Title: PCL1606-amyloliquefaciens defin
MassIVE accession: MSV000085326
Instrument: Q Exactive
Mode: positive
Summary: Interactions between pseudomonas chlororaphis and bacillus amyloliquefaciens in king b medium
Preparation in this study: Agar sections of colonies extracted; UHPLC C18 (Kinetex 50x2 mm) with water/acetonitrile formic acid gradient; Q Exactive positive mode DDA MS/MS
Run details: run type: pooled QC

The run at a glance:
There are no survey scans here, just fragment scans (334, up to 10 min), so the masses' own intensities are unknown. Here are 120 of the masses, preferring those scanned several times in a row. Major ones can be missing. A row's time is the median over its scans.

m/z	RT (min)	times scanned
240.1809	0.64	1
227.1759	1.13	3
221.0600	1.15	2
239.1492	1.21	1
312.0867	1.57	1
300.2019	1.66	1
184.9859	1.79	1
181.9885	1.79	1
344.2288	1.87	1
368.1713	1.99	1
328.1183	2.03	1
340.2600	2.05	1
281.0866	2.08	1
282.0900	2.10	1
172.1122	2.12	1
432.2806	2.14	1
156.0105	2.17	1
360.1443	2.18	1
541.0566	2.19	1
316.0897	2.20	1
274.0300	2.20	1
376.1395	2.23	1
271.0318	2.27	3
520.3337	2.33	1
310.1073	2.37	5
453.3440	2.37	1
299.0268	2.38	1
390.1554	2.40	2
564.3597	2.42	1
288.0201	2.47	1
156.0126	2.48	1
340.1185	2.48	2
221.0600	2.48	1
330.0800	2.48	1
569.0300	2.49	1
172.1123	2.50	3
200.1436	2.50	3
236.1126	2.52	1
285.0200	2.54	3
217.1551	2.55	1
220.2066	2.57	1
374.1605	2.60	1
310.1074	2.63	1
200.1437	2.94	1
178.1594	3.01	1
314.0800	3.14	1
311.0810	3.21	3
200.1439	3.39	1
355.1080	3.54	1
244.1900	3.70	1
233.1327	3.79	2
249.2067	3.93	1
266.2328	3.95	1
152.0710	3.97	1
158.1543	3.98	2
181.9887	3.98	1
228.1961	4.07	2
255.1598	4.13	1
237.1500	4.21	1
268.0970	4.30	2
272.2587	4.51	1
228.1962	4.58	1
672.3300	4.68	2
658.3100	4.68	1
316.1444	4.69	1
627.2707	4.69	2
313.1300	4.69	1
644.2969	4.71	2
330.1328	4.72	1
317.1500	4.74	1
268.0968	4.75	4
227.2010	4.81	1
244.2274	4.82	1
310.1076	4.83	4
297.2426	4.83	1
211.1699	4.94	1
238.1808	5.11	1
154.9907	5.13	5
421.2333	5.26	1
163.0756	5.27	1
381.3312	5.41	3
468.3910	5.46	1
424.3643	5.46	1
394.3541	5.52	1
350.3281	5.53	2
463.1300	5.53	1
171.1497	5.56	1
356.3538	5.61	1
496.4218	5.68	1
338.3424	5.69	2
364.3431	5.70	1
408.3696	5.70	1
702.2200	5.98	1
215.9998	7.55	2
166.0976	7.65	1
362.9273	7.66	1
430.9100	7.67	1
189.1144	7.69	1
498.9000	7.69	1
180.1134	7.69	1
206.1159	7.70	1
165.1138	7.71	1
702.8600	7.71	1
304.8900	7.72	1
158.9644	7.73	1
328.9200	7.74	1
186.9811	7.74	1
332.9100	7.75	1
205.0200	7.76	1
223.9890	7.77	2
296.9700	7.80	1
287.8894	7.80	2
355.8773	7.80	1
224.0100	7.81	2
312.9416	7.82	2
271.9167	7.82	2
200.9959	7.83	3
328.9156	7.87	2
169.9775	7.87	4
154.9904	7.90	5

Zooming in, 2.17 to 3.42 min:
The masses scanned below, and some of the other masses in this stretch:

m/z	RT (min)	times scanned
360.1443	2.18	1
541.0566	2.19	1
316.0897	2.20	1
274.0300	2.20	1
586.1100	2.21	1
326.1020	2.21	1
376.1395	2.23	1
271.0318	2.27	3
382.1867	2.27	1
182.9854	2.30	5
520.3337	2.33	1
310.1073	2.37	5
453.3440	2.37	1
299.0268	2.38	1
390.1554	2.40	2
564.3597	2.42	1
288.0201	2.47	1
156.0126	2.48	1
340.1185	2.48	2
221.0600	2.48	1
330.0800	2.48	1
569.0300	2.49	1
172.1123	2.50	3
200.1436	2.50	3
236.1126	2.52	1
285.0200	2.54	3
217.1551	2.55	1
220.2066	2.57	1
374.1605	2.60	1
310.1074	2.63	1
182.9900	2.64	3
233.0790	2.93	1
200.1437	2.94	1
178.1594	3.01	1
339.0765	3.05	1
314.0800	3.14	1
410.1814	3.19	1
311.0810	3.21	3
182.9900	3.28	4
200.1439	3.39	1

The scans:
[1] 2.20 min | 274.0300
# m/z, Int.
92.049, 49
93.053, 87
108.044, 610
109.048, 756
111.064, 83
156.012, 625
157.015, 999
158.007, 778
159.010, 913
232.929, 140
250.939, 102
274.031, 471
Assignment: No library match. Tentative formulas, best first: C12H8N3O3S+ 0.23.

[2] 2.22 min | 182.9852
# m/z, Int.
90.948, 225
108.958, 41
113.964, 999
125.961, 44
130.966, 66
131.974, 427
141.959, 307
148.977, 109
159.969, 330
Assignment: Probably not a sample metabolite as such: iron adduct ion, FeC5H7N2O2+. Estimated probability 0.91.

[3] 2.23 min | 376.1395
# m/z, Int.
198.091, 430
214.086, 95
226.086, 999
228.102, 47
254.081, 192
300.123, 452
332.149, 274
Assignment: C19H22NO7+; most likely C19H21NO7 as [M+H]+. No structure assigned. Estimated probability 0.90.
Peak formulas, by exact mass:
  m/z 198.091 C13H12NO+
  m/z 214.086 C13H12NO2+
  m/z 226.086 C14H12NO2+
  m/z 228.102 C14H14NO2+
  m/z 254.081 C15H12NO3+
  m/z 300.123 C17H18NO4+ loss of C2H4O3
  m/z 332.149 C18H22NO5+ loss of CO2

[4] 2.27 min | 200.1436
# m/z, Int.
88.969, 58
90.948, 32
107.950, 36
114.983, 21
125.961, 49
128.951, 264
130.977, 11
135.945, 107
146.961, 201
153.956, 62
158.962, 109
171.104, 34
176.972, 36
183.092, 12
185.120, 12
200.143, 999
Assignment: Likely inorganic or metal-containing ion. Estimated probability 0.80.

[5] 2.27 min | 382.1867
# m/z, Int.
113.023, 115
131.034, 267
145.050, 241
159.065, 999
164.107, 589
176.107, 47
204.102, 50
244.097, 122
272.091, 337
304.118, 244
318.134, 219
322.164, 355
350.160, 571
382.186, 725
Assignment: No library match. Formula: undetermined. Mass differences fit CH4O to 350.160, C2H4O2 to 322.164.

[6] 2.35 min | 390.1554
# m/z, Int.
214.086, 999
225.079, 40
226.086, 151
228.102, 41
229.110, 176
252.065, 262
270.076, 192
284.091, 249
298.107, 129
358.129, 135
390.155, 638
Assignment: C20H24NO7+; most likely C20H23NO7 as [M+H]+. No structure assigned. Estimated probability 0.75.
Peak formulas, by exact mass:
  m/z 214.086 C13H12NO2+
  m/z 226.086 C14H12NO2+
  m/z 228.102 C14H14NO2+
  m/z 229.110 C14H15NO2+•
  m/z 270.076 C15H12NO4+
  m/z 284.091 C16H14NO4+
  m/z 298.107 C17H16NO4+ loss of C3H8O3
  m/z 358.129 C19H20NO6+ loss of CH4O
  m/z 390.155 C20H24NO7+ precursor

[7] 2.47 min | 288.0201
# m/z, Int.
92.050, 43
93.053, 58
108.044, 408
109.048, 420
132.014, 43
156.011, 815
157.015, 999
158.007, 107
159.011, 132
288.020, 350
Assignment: Likely Cc1onc(NS(=O)(=O)c2ccc(N)cc2)c1Cl (C10H10ClN3O3S, [M+H]+). Estimated probability 0.73.
Peak formulas, by exact mass:
  m/z 92.050 C6H6N+ (*c1ccc(N)cc1)
  m/z 108.044 C6H6NO+
  m/z 156.011 C6H6NO2S+ (*S(=O)(=O)c1ccc(N)cc1)
  m/z 159.011 C6H7O3S+
  m/z 288.020 C10H11ClN3O3S+ precursor
Possible structures for C10H10ClN3O3S [M+H]+ (probability):
  Cc1onc(NS(=O)(=O)c2ccc(N)cc2)c1Cl (73%)
  none of these (27%)

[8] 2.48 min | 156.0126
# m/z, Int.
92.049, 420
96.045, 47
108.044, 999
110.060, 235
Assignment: C6H6NO2S+; most likely C6H5NO2S as [M+H]+. No structure assigned. Estimated probability 0.82.
Peak formulas, by exact mass:
  m/z 92.049 C6H6N+ loss of O2S
  m/z 96.045 C5H6NO+ loss of COS
  m/z 108.044 C6H6NO+ loss of OS

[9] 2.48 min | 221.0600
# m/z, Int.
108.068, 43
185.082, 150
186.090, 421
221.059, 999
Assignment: Ion formula probably C10H10ClN4+. This spectrum alone may not be enough to confirm it. Estimated probability 0.69.
Peak formulas, by exact mass:
  m/z 108.068 C6H8N2+•
  m/z 185.082 C10H9N4+ loss of HCl
  m/z 186.090 C10H10N4+•
  m/z 221.059 C10H10ClN4+ precursor
Possible structures for C10H9ClN4 [M+H]+ (probability):
  4-N-(6-chloropyridazin-3-yl)benzene-1,4-diamine, Nc1ccc(Nc2ccc(Cl)nn2)cc1 (18%)
  4-N-(5-chloropyrimidin-2-yl)benzene-1,4-diamine, Nc1ccc(Nc2ncc(Cl)cn2)cc1 (3%)
  none of these (79%)

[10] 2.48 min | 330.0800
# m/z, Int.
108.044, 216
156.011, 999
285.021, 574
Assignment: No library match. Tentative formulas, best first: C17H16NO4S+ 0.55. Top candidate: [M+H]+ of C17H15NO4S. If C17H16NO4S+: peaks explained: 285.021 C15H9O4S+, 156.011 C6H6NO2S+, 108.044 C6H6NO+. Mass differences fit C2H7N to 285.021.

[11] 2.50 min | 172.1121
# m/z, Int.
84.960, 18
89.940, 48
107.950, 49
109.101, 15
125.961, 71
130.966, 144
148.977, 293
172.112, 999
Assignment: Likely inorganic or metal-containing ion. Estimated probability 0.80.

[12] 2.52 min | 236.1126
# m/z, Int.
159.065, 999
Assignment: Likely triacetin, CC(=O)OCC(COC(C)=O)OC(C)=O (C9H14O6, [M+NH4]+). Estimated probability 0.89.
Peak formulas, by exact mass:
  m/z 159.065 C7H11O4+ loss of C2H7NO2
Possible structures for C9H14O6 [M+NH4]+ (probability):
  triacetin, CC(=O)OCC(COC(C)=O)OC(C)=O (89%)
  none of these (11%)

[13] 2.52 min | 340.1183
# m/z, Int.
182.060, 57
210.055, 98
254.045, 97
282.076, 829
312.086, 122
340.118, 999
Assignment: Ion formula probably C19H18NO5+. Estimated probability 0.73.
Peak formulas, by exact mass:
  m/z 182.060 C12H8NO+
  m/z 210.055 C13H8NO2+
  m/z 254.045 C14H8NO4+ loss of C5H10O
  m/z 282.076 C16H12NO4+ loss of C3H6O
  m/z 312.086 C17H14NO5+ loss of C2H4
  m/z 340.118 C19H18NO5+ precursor

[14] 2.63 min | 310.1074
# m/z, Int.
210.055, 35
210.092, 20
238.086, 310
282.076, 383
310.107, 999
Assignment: Ion formula probably C18H16NO4+. Estimated probability 0.58.
Peak formulas, by exact mass:
  m/z 210.055 C13H8NO2+
  m/z 210.092 C14H12NO+
  m/z 238.086 C15H12NO2+ loss of C3H4O2
  m/z 282.076 C16H12NO4+ loss of C2H4
  m/z 310.107 C18H16NO4+ precursor

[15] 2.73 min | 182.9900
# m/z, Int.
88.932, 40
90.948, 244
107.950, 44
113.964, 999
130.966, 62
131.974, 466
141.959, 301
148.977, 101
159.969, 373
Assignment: Likely inorganic or metal-containing ion. Estimated probability 0.80.

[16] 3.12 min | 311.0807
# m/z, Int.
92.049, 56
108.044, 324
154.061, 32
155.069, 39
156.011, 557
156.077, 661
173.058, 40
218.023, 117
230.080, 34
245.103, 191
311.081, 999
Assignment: [M+H]+, C12H14N4O4S, COc1cc(NS(=O)(=O)c2ccc(N)cc2)nc(OC)n1, Sulfadimethoxine [level 2] Stereochemistry is not determined. Belongs to Benzenoids / Benzene and substituted derivatives.
Peak formulas, by exact mass:
  m/z 92.049 C6H6N+ (*c1ccc(N)cc1)
  m/z 108.044 C6H6NO+
  m/z 154.061 C6H8N3O2+ (*Nc1cc(OC)nc(OC)n1)
  m/z 156.011 C6H6NO2S+ (*S(=O)(=O)c1ccc(N)cc1)
  m/z 156.077 C6H10N3O2+ (*Nc1cc(OC)nc(OC)n1)
  m/z 218.023 C6H8N3O4S+ (*S(=O)(=O)Nc1cc(OC)nc(OC)n1)
  m/z 245.103 C12H13N4O2+ loss of H2O2S
  m/z 311.081 C12H15N4O4S+ precursor

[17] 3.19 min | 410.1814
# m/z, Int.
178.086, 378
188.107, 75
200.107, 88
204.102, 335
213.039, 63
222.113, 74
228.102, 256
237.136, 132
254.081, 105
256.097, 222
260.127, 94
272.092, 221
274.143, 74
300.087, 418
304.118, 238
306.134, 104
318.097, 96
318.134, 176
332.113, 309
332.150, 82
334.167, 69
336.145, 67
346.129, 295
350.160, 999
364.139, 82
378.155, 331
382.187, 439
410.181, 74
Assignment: C20H28NO8+; most likely C20H27NO8 as [M+H]+. No structure assigned. Estimated probability 0.85.
Peak formulas, by exact mass:
  m/z 178.086 C10H12NO2+
  m/z 188.107 C12H14NO+
  m/z 200.107 C13H14NO+
  m/z 204.102 C12H14NO2+
  m/z 213.039 C9H9O6+
  m/z 222.113 C12H16NO3+
  m/z 228.102 C14H14NO2+
  m/z 237.136 C13H19NO3+•
  m/z 260.127 C15H18NO3+
  m/z 274.143 C16H20NO3+
  m/z 304.118 C16H18NO5+
  m/z 306.134 C16H20NO5+
  m/z 318.134 C17H20NO5+ loss of C3H8O3
  m/z 332.113 C17H18NO6+
  m/z 332.150 C18H22NO5+ loss of C2H6O3
  m/z 334.167 C18H24NO5+ loss of C2H4O3
  m/z 336.145 C17H22NO6+ loss of C3H6O2
  m/z 346.129 C18H20NO6+
  m/z 350.160 C18H24NO6+ loss of C2H4O2
  m/z 364.139 C18H22NO7+ loss of C2H6O
  m/z 378.155 C19H24NO7+ loss of CH4O
  m/z 382.187 C19H28NO7+ loss of CO
  m/z 410.181 C20H28NO8+ precursor

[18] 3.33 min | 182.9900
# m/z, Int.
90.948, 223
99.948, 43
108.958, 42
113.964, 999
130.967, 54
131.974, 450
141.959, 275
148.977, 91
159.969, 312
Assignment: Likely inorganic or metal-containing ion. Estimated probability 0.80.

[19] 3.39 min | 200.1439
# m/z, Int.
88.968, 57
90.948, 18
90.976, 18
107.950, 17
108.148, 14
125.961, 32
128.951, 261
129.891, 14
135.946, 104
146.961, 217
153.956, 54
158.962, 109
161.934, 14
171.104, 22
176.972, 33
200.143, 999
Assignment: Likely inorganic or metal-containing ion. Estimated probability 0.80.

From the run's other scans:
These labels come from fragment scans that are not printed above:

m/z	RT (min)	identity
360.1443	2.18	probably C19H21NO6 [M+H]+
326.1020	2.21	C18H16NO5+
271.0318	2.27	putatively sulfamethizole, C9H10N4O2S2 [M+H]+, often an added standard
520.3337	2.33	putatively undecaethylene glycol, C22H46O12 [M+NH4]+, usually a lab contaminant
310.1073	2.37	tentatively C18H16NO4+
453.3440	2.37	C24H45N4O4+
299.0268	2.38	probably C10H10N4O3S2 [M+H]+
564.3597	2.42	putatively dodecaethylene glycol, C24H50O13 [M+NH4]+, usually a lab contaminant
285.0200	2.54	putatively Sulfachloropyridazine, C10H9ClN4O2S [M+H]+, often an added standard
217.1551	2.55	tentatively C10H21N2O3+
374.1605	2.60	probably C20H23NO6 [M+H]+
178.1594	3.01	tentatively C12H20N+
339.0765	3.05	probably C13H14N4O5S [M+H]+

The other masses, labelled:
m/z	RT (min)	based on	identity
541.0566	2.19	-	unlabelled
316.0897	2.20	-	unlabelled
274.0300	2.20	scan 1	unlabelled
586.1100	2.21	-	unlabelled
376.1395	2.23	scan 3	probably C19H21NO7 [M+H]+
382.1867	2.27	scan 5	unlabelled
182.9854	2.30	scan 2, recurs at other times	probably an iron adduct ion (perhaps background, or a peak's tail)
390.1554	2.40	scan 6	probably C20H23NO7 [M+H]+
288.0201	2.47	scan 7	likely Cc1onc(NS(=O)(=O)c2ccc(N)cc2)c1Cl, C10H10ClN3O3S [M+H]+, often an added standard
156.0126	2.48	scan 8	probably C6H5NO2S [M+H]+
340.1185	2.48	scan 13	tentatively C19H18NO5+
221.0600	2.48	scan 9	tentatively C10H10ClN4+
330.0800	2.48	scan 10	unlabelled
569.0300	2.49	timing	probably [2M+H]+ of the molecule that gives 285.0200 (putatively Sulfachloropyridazine), often an added standard
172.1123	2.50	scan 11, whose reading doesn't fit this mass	unlabelled
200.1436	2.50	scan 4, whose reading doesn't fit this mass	unlabelled
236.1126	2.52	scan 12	likely triacetin, C9H14O6 [M+NH4]+
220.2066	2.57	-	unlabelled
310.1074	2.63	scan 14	tentatively C18H16NO4+
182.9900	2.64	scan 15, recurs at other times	probably an inorganic or metal-containing ion (perhaps background, or a peak's tail)
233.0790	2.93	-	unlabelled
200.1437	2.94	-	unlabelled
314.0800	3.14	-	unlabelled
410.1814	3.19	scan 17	probably C20H27NO8 [M+H]+
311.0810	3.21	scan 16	putatively Sulfadimethoxine, C12H14N4O4S [M+H]+, often an added standard
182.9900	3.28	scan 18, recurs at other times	probably an inorganic or metal-containing ion (perhaps background, or a peak's tail)
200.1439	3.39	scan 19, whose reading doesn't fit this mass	unlabelled

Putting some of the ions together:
- At 2.54 min, 2 masses probably come from one molecule, putatively Sulfachloropyridazine (C10H9ClN4O2S), often an added standard: 285.0200 [M+H]+ and 569.0300 [2M+H]+.